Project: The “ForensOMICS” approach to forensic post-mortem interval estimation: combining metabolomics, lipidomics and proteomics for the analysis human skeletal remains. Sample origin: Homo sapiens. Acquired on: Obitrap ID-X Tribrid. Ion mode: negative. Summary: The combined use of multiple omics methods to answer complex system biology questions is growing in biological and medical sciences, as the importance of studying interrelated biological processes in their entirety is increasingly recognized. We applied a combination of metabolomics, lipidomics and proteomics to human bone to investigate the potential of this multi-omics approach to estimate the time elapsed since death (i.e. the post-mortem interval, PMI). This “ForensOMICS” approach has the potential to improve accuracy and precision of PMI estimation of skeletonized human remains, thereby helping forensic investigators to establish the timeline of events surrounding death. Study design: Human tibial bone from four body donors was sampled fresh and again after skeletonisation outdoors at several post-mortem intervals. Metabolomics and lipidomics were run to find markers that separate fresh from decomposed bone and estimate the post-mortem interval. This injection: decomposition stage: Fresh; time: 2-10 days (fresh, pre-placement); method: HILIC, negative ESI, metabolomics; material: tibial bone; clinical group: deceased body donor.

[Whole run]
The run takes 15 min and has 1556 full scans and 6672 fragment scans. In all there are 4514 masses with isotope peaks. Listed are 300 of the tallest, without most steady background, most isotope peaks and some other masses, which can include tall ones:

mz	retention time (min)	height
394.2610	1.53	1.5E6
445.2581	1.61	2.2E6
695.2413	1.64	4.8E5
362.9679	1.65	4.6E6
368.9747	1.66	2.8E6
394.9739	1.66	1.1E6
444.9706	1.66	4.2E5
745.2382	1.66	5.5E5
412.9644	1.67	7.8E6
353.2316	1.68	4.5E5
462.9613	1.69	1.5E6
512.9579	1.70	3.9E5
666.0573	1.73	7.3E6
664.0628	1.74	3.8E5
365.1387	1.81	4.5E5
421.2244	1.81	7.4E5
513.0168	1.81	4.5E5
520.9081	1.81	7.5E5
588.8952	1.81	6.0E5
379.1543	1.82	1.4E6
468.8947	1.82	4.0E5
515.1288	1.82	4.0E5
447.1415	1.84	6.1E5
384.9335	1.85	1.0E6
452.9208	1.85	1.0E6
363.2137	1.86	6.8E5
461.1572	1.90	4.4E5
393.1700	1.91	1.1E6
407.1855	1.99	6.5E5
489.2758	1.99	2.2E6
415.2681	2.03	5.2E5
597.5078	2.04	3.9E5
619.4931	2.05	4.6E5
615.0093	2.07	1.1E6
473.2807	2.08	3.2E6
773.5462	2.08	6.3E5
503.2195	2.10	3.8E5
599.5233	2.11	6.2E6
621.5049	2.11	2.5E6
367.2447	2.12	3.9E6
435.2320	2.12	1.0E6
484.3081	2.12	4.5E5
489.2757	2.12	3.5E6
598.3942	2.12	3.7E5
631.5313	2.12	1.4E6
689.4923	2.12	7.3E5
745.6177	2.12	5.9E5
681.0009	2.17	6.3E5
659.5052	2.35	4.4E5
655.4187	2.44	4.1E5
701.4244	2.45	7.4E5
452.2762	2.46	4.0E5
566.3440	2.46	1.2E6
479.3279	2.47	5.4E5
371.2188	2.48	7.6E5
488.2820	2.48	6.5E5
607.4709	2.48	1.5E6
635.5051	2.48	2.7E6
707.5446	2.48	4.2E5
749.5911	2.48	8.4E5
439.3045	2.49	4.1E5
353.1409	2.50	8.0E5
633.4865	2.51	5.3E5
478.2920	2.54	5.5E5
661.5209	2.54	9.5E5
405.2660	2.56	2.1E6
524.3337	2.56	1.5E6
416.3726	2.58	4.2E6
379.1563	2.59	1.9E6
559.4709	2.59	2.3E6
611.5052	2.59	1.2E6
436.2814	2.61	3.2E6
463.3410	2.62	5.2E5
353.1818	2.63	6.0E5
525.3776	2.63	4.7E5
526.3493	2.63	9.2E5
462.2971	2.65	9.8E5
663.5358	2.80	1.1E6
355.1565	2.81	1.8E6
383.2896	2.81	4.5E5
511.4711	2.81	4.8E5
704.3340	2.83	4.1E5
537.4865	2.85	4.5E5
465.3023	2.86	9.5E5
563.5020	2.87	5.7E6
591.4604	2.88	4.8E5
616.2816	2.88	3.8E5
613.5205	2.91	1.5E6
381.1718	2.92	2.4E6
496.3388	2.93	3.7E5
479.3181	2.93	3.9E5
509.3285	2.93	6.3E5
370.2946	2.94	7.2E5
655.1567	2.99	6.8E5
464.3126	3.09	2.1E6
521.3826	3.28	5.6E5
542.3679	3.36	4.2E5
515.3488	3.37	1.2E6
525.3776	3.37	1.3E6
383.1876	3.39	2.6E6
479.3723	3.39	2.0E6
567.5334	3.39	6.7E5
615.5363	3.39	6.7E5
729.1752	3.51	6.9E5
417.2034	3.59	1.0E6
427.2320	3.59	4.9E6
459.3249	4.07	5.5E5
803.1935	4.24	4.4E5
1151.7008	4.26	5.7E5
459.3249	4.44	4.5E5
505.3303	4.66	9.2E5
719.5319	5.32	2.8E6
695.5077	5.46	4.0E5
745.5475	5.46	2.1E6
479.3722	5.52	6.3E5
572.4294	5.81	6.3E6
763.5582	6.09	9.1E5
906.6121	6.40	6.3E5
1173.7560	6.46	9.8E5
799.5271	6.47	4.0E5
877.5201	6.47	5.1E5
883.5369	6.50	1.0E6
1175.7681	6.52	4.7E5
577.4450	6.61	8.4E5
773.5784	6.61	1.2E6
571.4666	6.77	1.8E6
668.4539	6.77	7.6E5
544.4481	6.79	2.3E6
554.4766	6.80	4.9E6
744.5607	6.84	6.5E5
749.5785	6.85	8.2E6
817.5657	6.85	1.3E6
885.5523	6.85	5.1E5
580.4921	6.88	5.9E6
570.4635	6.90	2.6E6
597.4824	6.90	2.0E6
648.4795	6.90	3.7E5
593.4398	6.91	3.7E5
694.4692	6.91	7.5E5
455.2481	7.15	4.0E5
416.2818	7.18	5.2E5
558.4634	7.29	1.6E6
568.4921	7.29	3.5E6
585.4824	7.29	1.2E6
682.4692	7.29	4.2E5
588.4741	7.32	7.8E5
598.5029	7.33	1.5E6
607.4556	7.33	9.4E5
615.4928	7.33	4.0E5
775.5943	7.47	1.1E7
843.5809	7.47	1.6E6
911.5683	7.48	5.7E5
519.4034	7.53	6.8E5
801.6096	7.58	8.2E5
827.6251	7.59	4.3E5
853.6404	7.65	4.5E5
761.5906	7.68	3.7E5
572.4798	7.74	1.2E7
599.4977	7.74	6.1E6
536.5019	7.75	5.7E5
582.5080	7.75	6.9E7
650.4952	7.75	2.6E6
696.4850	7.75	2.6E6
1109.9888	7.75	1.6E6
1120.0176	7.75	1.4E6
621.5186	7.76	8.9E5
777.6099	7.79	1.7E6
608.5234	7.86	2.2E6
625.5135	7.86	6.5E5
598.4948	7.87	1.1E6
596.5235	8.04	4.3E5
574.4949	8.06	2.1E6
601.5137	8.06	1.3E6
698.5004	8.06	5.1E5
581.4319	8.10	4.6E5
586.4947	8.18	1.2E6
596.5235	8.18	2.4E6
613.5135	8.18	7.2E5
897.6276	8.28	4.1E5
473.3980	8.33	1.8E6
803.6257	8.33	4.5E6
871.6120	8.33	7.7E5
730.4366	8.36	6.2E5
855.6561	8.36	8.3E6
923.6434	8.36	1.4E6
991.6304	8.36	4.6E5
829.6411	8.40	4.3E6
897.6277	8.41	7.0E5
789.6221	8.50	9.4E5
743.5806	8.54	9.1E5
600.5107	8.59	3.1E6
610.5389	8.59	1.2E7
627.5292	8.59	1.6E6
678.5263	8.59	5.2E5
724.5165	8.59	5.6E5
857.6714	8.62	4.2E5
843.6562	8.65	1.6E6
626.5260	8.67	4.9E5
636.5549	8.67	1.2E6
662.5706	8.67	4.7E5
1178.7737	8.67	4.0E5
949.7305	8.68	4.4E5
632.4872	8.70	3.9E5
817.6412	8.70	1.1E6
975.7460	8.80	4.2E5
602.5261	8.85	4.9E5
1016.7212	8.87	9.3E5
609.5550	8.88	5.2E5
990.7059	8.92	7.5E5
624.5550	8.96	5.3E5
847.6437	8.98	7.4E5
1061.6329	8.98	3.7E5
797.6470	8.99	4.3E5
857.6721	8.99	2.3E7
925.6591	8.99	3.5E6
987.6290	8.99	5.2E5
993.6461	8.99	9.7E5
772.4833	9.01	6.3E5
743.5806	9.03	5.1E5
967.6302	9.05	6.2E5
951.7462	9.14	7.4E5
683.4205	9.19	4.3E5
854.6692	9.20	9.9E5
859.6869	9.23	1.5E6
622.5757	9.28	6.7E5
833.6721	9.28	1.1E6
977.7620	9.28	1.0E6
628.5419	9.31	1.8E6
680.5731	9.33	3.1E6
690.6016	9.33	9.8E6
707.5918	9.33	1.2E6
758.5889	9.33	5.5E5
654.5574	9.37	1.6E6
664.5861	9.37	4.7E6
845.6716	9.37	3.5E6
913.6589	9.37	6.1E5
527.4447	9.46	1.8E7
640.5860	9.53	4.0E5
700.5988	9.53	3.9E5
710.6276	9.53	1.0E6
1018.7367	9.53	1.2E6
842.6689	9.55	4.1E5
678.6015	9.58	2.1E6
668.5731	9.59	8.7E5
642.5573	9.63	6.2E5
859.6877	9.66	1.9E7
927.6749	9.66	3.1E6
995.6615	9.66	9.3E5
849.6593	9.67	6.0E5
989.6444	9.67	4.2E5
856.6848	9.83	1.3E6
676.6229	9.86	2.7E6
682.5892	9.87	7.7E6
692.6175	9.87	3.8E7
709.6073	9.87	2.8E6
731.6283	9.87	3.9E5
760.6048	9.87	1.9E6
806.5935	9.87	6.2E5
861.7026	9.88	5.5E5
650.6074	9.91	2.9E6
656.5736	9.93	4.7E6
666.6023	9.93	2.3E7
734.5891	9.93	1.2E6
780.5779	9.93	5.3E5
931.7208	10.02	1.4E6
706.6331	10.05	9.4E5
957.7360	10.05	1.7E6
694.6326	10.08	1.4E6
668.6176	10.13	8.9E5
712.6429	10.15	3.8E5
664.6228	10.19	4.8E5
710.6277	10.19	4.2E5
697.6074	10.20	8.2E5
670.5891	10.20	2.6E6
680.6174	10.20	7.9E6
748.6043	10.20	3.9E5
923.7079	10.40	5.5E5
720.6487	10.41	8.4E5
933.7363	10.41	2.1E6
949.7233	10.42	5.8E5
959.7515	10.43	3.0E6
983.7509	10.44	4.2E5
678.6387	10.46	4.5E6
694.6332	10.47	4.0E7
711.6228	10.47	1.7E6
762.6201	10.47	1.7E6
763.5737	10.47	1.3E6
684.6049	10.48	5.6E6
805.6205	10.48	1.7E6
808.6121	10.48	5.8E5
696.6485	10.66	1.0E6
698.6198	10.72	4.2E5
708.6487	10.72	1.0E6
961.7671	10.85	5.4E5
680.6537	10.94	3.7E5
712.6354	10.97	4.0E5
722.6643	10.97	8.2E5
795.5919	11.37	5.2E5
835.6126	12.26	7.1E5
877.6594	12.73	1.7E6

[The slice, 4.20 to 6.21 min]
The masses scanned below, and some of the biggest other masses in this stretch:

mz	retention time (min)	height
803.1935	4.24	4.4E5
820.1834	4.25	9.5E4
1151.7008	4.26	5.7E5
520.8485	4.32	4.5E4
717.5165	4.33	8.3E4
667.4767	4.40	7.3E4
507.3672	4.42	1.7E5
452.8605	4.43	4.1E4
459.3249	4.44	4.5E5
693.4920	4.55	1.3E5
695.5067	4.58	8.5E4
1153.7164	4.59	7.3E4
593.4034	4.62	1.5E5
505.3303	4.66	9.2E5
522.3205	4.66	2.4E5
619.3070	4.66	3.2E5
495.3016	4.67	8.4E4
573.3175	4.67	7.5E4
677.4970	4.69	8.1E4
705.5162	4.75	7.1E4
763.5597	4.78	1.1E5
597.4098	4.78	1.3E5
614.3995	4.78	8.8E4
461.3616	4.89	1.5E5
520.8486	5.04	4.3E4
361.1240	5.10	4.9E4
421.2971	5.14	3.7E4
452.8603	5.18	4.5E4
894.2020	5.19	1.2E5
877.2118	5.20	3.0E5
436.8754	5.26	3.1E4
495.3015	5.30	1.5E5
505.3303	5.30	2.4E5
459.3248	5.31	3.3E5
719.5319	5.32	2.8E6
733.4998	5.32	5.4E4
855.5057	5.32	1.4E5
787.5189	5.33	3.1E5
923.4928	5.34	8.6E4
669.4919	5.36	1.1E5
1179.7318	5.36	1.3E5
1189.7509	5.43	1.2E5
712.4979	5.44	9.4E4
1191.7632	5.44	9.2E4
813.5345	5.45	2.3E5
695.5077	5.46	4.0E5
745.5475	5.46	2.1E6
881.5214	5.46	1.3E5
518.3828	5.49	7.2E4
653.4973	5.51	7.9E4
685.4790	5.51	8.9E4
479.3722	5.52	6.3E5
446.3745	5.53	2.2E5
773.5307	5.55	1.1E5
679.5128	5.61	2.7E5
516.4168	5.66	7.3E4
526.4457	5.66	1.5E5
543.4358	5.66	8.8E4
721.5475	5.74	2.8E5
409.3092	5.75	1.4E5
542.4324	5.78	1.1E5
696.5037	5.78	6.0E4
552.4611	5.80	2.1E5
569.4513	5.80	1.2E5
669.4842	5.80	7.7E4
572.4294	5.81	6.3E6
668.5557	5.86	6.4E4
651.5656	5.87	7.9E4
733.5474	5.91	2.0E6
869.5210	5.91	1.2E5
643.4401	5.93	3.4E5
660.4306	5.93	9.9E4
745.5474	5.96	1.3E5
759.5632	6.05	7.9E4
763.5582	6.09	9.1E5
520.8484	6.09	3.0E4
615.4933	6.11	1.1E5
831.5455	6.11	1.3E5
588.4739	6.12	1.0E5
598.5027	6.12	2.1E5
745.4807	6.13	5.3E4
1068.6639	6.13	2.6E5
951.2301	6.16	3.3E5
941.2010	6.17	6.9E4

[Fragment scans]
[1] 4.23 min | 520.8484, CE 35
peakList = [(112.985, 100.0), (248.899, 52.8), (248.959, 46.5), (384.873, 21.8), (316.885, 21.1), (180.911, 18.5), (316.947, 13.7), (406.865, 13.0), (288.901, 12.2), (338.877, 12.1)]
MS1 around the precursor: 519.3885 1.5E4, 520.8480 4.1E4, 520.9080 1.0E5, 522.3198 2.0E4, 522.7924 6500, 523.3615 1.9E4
Reads as inorganic or metal-containing ion. (p = 0.80) The spectrum may be mixed.

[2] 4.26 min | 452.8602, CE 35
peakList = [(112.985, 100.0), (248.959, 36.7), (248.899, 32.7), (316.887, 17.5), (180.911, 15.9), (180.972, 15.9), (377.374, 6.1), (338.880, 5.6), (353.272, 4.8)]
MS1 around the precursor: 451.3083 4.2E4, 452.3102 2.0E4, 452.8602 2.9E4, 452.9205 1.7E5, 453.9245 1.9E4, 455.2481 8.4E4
Reads as inorganic or metal-containing ion. (p = 0.80) The spectrum may be mixed.

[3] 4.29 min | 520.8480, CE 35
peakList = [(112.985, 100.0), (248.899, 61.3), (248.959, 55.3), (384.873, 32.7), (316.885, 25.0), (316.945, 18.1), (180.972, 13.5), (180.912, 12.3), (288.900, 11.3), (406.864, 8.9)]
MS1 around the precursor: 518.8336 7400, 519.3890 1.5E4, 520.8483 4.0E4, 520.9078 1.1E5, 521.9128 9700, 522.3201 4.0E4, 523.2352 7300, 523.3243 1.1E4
Reads as inorganic or metal-containing ion. (p = 0.80) The spectrum may be mixed.

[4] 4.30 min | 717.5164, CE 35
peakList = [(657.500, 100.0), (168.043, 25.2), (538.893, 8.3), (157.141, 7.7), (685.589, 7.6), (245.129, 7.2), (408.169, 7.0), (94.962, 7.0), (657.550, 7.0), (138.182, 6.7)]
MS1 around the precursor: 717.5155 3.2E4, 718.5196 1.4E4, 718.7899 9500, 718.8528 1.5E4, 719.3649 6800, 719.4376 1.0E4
sphingomyelin; SM 32:2;O2; C37H73N2O6P; [M+HCOO]-.

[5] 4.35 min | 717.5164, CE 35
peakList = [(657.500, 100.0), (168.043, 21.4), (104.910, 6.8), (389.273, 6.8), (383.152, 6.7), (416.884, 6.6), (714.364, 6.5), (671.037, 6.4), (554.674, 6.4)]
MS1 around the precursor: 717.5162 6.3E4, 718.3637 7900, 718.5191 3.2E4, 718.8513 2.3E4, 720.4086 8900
SM 32:2;O2, C37H73N2O6P, [M+HCOO]-; sphingomyelin by its class-specific fragments. Only the total of carbons and double bonds is known.

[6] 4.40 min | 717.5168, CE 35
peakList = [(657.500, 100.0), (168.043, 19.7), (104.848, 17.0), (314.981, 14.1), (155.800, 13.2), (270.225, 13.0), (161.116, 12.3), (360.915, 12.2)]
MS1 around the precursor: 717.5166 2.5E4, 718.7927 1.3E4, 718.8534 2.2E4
SM 32:2;O2, C37H73N2O6P, [M+HCOO]-; sphingomyelin by its class-specific fragments.
Fragment ions: 168.043 C4H11NO4P-

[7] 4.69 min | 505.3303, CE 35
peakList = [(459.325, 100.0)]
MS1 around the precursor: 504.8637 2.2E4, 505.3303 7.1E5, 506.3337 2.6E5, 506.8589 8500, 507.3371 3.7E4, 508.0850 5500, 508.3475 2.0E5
The ion is C33H45O4-. (p = 0.99).
Fragment ions: 459.325 C32H43O2- loss of CH2O2

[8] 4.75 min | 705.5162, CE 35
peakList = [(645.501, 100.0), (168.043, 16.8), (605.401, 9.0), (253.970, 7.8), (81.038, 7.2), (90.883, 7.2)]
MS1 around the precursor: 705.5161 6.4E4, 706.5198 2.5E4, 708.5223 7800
SM 31:1;O2, C36H73N2O6P, [M+HCOO]-; sphingomyelin by its class-specific fragments. Only the total of carbons and double bonds is known.
Fragment ions: 168.043 C4H11NO4P-

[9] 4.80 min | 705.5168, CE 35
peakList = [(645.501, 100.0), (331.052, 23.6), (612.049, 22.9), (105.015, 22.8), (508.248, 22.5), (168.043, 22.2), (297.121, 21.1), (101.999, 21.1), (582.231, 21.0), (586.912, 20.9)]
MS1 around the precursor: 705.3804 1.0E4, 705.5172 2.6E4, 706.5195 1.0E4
sphingomyelin; SM 31:1;O2; C36H73N2O6P; [M+HCOO]-.
Fragment ions: 168.043 C4H11NO4P-

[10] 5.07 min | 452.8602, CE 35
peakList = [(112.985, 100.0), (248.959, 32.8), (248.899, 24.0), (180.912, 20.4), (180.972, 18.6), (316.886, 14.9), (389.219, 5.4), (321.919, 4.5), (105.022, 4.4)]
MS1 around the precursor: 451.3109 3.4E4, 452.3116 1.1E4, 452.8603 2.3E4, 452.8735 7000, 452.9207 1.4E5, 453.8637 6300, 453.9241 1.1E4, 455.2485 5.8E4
Reads as inorganic or metal-containing ion. (p = 0.80) The spectrum may be mixed.

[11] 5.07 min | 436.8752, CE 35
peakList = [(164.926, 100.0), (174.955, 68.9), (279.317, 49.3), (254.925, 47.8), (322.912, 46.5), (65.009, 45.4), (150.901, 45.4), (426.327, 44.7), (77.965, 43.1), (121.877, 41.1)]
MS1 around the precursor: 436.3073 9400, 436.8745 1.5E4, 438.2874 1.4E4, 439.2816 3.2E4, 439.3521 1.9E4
Reads as inorganic or metal-containing ion. (p = 0.65)

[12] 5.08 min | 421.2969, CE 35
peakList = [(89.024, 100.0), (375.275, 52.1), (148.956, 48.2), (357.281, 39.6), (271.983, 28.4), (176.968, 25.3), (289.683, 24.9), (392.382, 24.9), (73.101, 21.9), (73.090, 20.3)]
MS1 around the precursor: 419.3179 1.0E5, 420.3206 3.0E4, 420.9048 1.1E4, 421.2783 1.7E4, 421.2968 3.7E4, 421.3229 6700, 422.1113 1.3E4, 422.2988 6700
Precursor loses CH2O2 + H2O to 357.281.

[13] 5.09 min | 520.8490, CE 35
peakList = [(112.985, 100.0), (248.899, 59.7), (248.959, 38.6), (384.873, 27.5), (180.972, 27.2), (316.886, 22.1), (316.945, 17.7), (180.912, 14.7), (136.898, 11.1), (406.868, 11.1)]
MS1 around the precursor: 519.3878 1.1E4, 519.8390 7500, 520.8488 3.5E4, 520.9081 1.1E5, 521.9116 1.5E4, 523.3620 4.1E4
Reads as inorganic or metal-containing ion. (p = 0.80) The spectrum may be mixed.

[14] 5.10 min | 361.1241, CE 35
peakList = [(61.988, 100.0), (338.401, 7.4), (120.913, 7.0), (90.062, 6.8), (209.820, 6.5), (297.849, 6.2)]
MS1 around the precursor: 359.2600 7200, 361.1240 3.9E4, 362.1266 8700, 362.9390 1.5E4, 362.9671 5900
Candidate ion formulas, none certain: C14H21N2O9- 0.18.

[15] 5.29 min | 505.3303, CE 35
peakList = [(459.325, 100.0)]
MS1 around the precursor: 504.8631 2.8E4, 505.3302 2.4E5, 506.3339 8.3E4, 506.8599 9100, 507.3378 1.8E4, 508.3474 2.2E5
The ion is C33H45O4-. (p = 0.99).
Fragment ions: 459.325 C32H43O2- loss of CH2O2

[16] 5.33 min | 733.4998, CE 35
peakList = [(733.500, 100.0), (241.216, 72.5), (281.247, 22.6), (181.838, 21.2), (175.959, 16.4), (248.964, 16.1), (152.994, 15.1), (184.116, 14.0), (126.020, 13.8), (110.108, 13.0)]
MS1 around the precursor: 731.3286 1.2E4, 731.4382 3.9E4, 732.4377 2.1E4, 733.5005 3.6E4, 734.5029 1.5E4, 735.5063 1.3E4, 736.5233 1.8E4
The fragments point to phosphatidylglycerol (or its isomer BMP): PG 15:0_18:1, C39H75O10P, [M-H]-. Chain lengths come from the fragments; sn-positions and double-bond positions are open.
Fragment ions: 733.500 C39H74O10P- (precursor); 281.247 C18H33O2-; 241.216 C15H29O2-; 152.994 C3H6O5P-

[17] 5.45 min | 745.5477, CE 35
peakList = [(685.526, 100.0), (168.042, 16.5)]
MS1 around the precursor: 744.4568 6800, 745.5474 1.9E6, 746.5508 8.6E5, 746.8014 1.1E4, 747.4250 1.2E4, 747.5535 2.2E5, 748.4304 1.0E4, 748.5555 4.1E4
[M+HCOO]- of SM 34:2;O2, C39H77N2O6P. (p = 0.95).
Fragment ions: 685.526 C38H74N2O6P- loss of C2H4O2; 168.042 C4H11NO4P-

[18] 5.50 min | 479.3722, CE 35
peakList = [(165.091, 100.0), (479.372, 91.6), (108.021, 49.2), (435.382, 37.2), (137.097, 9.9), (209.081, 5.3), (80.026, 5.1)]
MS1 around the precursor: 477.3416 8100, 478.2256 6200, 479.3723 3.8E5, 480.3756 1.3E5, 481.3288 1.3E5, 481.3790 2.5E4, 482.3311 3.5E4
C29H51O5-; most likely C29H52O5 as [M-H]-. No structure assigned. (p = 0.99).
Fragment ions: 479.372 C29H51O5- (precursor); 435.382 C28H51O3- loss of CO2; 209.081 C11H13O4-; 165.091 C10H13O2-; 137.097 C9H13O-

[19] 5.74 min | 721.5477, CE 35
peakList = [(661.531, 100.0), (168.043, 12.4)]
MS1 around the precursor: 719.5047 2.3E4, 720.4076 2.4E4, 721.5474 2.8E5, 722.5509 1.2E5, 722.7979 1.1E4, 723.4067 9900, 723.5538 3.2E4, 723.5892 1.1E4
sphingomyelin; SM 32:0;O2; C37H77N2O6P; [M+HCOO]-. Only the total of carbons and double bonds is known.

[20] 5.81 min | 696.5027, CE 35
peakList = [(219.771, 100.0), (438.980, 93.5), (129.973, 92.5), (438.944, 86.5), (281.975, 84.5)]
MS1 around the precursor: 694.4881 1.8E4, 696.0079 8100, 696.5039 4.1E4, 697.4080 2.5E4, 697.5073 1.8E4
Reads as inorganic or metal-containing ion. (p = 0.65)

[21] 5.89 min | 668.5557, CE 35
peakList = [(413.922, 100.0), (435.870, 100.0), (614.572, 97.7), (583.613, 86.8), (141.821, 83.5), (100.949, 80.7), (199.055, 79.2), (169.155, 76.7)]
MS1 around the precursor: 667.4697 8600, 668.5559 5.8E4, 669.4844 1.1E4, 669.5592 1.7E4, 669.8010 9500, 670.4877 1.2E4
Reads as inorganic or metal-containing ion. (p = 0.65)

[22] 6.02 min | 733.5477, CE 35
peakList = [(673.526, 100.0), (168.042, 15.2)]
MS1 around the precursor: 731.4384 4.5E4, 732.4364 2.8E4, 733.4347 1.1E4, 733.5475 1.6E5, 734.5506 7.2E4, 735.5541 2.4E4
Lipid: SM 33:1;O2 (C38H77N2O6P, [M+HCOO]-). Sum composition; the individual chains are not resolved.
Fragment ions: 673.526 C37H74N2O6P- loss of C2H4O2; 168.042 C4H11NO4P-

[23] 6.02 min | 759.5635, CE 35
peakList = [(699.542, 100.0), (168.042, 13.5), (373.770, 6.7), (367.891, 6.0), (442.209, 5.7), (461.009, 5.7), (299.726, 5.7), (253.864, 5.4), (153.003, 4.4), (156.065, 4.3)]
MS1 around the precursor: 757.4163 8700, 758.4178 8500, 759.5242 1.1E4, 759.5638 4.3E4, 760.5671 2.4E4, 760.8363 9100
Fragments are those of a sphingomyelin. Mass fits SM 35:2;O2, C40H79N2O6P, as [M+HCOO]-. Sum composition; the individual chains are not resolved.
Fragment ions: 699.542 C39H76N2O6P- loss of C2H4O2; 168.042 C4H11NO4P-; 156.065 C7H10NO3-

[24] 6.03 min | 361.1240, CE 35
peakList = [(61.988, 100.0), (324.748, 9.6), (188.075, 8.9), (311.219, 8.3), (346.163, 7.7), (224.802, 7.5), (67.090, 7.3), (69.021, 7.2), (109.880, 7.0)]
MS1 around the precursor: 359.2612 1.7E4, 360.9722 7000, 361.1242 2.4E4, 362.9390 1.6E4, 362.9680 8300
Candidate ion formulas, none certain: C18H21N2O4S- 0.21.

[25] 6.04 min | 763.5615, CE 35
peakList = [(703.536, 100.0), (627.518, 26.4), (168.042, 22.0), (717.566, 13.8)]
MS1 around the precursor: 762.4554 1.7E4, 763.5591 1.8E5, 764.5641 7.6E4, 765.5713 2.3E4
Likely the lipid SM 34:1;O3 (C39H79N2O7P, [M+HCOO]-). This scan alone may not settle the call. (p = 0.72).
Fragment ions: 703.536 C38H76N2O7P- loss of C2H4O2; 168.042 C4H11NO4P-

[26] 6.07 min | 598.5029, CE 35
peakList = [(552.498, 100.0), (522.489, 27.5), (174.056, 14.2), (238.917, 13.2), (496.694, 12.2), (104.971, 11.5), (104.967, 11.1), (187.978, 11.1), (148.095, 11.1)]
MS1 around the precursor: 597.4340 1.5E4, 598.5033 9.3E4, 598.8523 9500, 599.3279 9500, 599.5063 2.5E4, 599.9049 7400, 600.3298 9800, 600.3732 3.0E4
Ion formula probably C35H68NO6-. (p = 0.69).
Fragment ions: 552.498 C34H66NO4- loss of CH2O2; 522.489 C33H64NO3- loss of C2H4O3; 174.056 C10H8NO2-

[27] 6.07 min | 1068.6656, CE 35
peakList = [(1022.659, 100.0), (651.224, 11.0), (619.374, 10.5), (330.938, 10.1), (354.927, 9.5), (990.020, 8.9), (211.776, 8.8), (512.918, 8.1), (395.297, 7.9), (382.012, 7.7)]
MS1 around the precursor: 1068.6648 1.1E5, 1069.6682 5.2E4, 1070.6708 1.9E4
Ion formula probably C53H98NO20-. This scan alone may not settle the call. (p = 0.73).
Fragment ions: 1022.659 C52H96NO18- loss of CH2O2

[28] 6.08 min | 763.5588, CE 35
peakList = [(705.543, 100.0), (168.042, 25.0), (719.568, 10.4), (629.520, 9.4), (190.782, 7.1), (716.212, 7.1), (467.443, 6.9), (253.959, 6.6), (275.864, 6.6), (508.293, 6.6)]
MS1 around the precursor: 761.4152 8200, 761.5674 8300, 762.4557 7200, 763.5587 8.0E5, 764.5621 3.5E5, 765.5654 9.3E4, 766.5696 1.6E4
Tentatively the lipid SM 34:1;O3 (C39H79N2O7P, [M+HCOO]-). (p = 0.64).
Fragment ions: 719.568 C39H80N2O7P- loss of CO2; 705.543 C39H78O8P- loss of CH2N2O; 467.443 C30H59O3-; 168.042 C4H11NO4P-

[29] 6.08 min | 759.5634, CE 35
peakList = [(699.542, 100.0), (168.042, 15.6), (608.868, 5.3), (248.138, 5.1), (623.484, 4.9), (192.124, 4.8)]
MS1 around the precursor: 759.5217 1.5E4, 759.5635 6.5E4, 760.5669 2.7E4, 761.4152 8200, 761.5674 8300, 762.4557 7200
sphingomyelin; SM 35:2;O2; C40H79N2O6P; [M+HCOO]-. Only the total of carbons and double bonds is known.
Fragment ions: 699.542 C39H76N2O6P- loss of C2H4O2; 192.124 C8H18NO4-; 168.042 C4H11NO4P-

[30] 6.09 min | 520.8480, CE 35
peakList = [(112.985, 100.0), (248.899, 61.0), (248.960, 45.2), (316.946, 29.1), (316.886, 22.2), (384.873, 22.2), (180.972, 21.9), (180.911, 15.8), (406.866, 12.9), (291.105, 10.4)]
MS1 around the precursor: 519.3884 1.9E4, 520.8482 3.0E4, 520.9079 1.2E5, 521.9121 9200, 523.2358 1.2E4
Reads as inorganic or metal-containing ion. (p = 0.80) The spectrum may be mixed.

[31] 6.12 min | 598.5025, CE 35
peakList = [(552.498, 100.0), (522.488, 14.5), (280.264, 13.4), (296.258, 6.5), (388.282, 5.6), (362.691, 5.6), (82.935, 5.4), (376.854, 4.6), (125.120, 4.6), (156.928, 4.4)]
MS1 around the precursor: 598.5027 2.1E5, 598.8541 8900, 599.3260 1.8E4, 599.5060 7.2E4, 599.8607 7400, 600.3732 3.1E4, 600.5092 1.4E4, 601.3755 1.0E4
The ion is C35H68NO6-. (p = 1.00).
Fragment ions: 552.498 C34H66NO4- loss of CH2O2; 522.488 C33H64NO3- loss of C2H4O3; 296.258 C18H34NO2-; 280.264 C18H34NO-

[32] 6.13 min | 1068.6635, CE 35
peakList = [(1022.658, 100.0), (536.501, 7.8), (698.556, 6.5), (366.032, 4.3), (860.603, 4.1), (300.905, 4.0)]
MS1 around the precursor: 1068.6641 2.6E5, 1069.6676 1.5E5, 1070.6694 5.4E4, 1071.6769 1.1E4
The ion is C53H98NO20-. (p = 0.99).
Fragment ions: 1022.658 C52H96NO18- loss of CH2O2; 860.603 C46H86NO13-; 698.556 C40H76NO8-; 366.032 C11H12NO13-

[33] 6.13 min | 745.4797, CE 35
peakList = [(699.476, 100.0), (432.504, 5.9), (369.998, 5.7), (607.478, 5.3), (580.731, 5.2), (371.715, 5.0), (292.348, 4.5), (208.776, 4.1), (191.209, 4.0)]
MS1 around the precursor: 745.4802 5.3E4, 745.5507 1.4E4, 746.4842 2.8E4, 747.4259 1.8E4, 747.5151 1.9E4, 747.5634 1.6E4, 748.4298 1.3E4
Precursor loses CH2O2 to 699.476. Candidate ion formulas, none certain: C45H65N2O7- 0.29; C38H69N2O12- 0.19; C38H70N2O10P- 0.14.

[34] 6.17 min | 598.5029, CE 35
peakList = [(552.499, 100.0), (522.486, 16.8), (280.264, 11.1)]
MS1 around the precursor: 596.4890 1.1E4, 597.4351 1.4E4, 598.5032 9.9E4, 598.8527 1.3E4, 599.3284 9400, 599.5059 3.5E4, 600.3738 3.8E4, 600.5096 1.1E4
The ion is C35H68NO6-. (p = 1.00).
Fragment ions: 552.499 C34H66NO4- loss of CH2O2; 522.486 C33H64NO3- loss of C2H4O3; 280.264 C18H34NO-

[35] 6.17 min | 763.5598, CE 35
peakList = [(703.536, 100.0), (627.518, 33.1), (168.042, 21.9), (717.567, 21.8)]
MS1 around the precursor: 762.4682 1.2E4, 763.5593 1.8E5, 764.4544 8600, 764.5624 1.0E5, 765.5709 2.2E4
Likely the lipid SM 34:1;O3 (C39H79N2O7P, [M+HCOO]-). This scan alone may not settle the call. (p = 0.72).
Fragment ions: 703.536 C38H76N2O7P- loss of C2H4O2; 168.042 C4H11NO4P-

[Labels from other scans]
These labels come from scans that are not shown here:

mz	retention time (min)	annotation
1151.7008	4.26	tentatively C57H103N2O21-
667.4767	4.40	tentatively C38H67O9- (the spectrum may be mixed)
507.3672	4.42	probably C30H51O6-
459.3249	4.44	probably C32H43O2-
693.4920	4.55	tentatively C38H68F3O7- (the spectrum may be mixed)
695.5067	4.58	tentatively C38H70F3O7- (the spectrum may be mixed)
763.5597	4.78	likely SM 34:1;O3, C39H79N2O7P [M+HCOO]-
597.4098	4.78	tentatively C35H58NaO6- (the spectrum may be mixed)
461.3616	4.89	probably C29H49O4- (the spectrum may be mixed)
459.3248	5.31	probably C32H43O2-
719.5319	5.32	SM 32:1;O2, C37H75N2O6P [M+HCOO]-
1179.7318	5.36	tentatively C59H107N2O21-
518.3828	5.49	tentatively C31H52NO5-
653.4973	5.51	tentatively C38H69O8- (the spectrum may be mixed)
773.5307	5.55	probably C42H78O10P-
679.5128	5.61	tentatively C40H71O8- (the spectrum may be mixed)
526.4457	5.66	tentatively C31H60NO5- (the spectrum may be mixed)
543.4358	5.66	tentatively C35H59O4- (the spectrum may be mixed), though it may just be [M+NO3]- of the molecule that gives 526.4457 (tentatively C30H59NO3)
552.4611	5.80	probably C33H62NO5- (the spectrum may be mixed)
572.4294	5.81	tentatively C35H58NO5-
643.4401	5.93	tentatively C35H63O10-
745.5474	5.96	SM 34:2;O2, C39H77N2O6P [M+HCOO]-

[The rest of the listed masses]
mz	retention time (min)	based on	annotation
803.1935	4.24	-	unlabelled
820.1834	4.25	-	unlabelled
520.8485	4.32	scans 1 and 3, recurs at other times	probably an inorganic or metal-containing ion (perhaps background, or a peak's tail)
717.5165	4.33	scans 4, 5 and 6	SM 32:2;O2, C37H73N2O6P [M+HCOO]-
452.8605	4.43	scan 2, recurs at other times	probably an inorganic or metal-containing ion (perhaps background, or a peak's tail)
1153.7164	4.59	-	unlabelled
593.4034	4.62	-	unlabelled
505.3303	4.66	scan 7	C33H45O4-, which with 522.3205 and 573.3175 fits [M+HCOO]- of C32H44O2
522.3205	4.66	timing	probably [M+NO3]- of the molecule that gives 505.3303 (C32H44O2)
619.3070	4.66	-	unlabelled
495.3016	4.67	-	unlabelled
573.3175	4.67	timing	probably [M+HCOO+HCOONa]- of the molecule that gives 505.3303 (C32H44O2)
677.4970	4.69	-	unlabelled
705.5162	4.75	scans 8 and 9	SM 31:1;O2, C36H73N2O6P [M+HCOO]-
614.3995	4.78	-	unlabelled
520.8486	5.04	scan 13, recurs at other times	probably an inorganic or metal-containing ion (perhaps background, or a peak's tail)
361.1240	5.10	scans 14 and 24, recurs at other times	unlabelled (perhaps background, or a peak's tail)
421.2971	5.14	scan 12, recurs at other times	unlabelled (perhaps background, or a peak's tail)
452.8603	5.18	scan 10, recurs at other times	probably an inorganic or metal-containing ion (perhaps background, or a peak's tail)
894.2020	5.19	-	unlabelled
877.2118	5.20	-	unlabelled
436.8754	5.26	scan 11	probably an inorganic or metal-containing ion
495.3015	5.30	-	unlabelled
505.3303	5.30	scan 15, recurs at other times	C33H45O4- (perhaps background, or a peak's tail)
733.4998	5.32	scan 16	PG 15:0_18:1 or its isomer BMP, C39H75O10P [M-H]-
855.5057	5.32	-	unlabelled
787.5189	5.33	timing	probably [M+HCOO+HCOONa]- of the molecule that gives 719.5319 (SM 32:1;O2)
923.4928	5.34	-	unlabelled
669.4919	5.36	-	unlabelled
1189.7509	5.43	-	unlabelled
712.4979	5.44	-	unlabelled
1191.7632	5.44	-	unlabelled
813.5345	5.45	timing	probably [M+HCOO+HCOONa]- of the molecule that gives 745.5475 (SM 34:2;O2)
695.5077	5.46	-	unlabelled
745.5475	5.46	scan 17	SM 34:2;O2, C39H77N2O6P [M+HCOO]-
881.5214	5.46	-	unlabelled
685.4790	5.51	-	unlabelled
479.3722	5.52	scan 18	probably C29H52O5 [M-H]-
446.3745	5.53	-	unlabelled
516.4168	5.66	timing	probably [M+Cl]- of the molecule that gives 526.4457 (tentatively C30H59NO3)
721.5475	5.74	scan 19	SM 32:0;O2, C37H77N2O6P [M+HCOO]-
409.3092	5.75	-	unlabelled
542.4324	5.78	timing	probably [M+Cl]- of the molecule that gives 552.4611 (C32H61NO3)
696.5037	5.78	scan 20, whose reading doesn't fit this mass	unlabelled
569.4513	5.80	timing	probably [M+NO3]- of the molecule that gives 552.4611 (C32H61NO3)
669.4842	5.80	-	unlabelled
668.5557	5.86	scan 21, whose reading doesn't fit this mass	unlabelled
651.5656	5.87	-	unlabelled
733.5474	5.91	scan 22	SM 33:1;O2, C38H77N2O6P [M+HCOO]-
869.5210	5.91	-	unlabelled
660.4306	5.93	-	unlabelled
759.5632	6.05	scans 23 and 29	SM 35:2;O2, C40H79N2O6P [M+HCOO]-
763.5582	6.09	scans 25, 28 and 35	likely SM 34:1;O3, C39H79N2O7P [M+HCOO]-
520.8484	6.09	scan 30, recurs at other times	probably an inorganic or metal-containing ion (perhaps background, or a peak's tail)
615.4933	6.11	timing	probably [M+NO3]- of the molecule that gives 598.5027 (tentatively C34H67NO4)
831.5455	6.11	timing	probably [M+HCOO+HCOONa]- of the molecule that gives 763.5582 (likely SM 34:1;O3)
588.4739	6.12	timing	probably [M+Cl]- of the molecule that gives 598.5027 (tentatively C34H67NO4)
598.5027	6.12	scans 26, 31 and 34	tentatively C35H68NO6-, which with 588.4739 and 615.4933 fits [M+HCOO]- of C34H67NO4
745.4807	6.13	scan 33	unlabelled
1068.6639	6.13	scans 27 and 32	tentatively C53H98NO20-
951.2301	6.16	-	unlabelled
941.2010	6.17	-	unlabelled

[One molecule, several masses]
- At 4.66 min, 3 masses probably come from one molecule, C32H44O2: 505.3303 [M+HCOO]-, 522.3205 [M+NO3]- and 573.3175 [M+HCOO+HCOONa]-.
- At 5.32 min, 2 masses probably come from one molecule, SM 32:1;O2 (C37H75N2O6P): 719.5319 [M+HCOO]- and 787.5189 [M+HCOO+HCOONa]-.
- At 5.46 min, 2 masses probably come from one molecule, SM 34:2;O2 (C39H77N2O6P): 745.5475 [M+HCOO]- and 813.5345 [M+HCOO+HCOONa]-.
- At 5.66 min, 2 masses probably come from one molecule, C30H59NO3: 526.4457 [M+HCOO]- and 516.4168 [M+Cl]-.
- At 5.80 min, 3 masses probably come from one molecule, C32H61NO3: 552.4611 [M+HCOO]-, 542.4324 [M+Cl]- and 569.4513 [M+NO3]-.
- At 6.09 min, 2 masses probably come from one molecule, likely SM 34:1;O3 (C39H79N2O7P): 763.5582 [M+HCOO]- and 831.5455 [M+HCOO+HCOONa]-.
- At 6.12 min, 3 masses probably come from one molecule, C34H67NO4: 598.5027 [M+HCOO]-, 588.4739 [M+Cl]- and 615.4933 [M+NO3]-.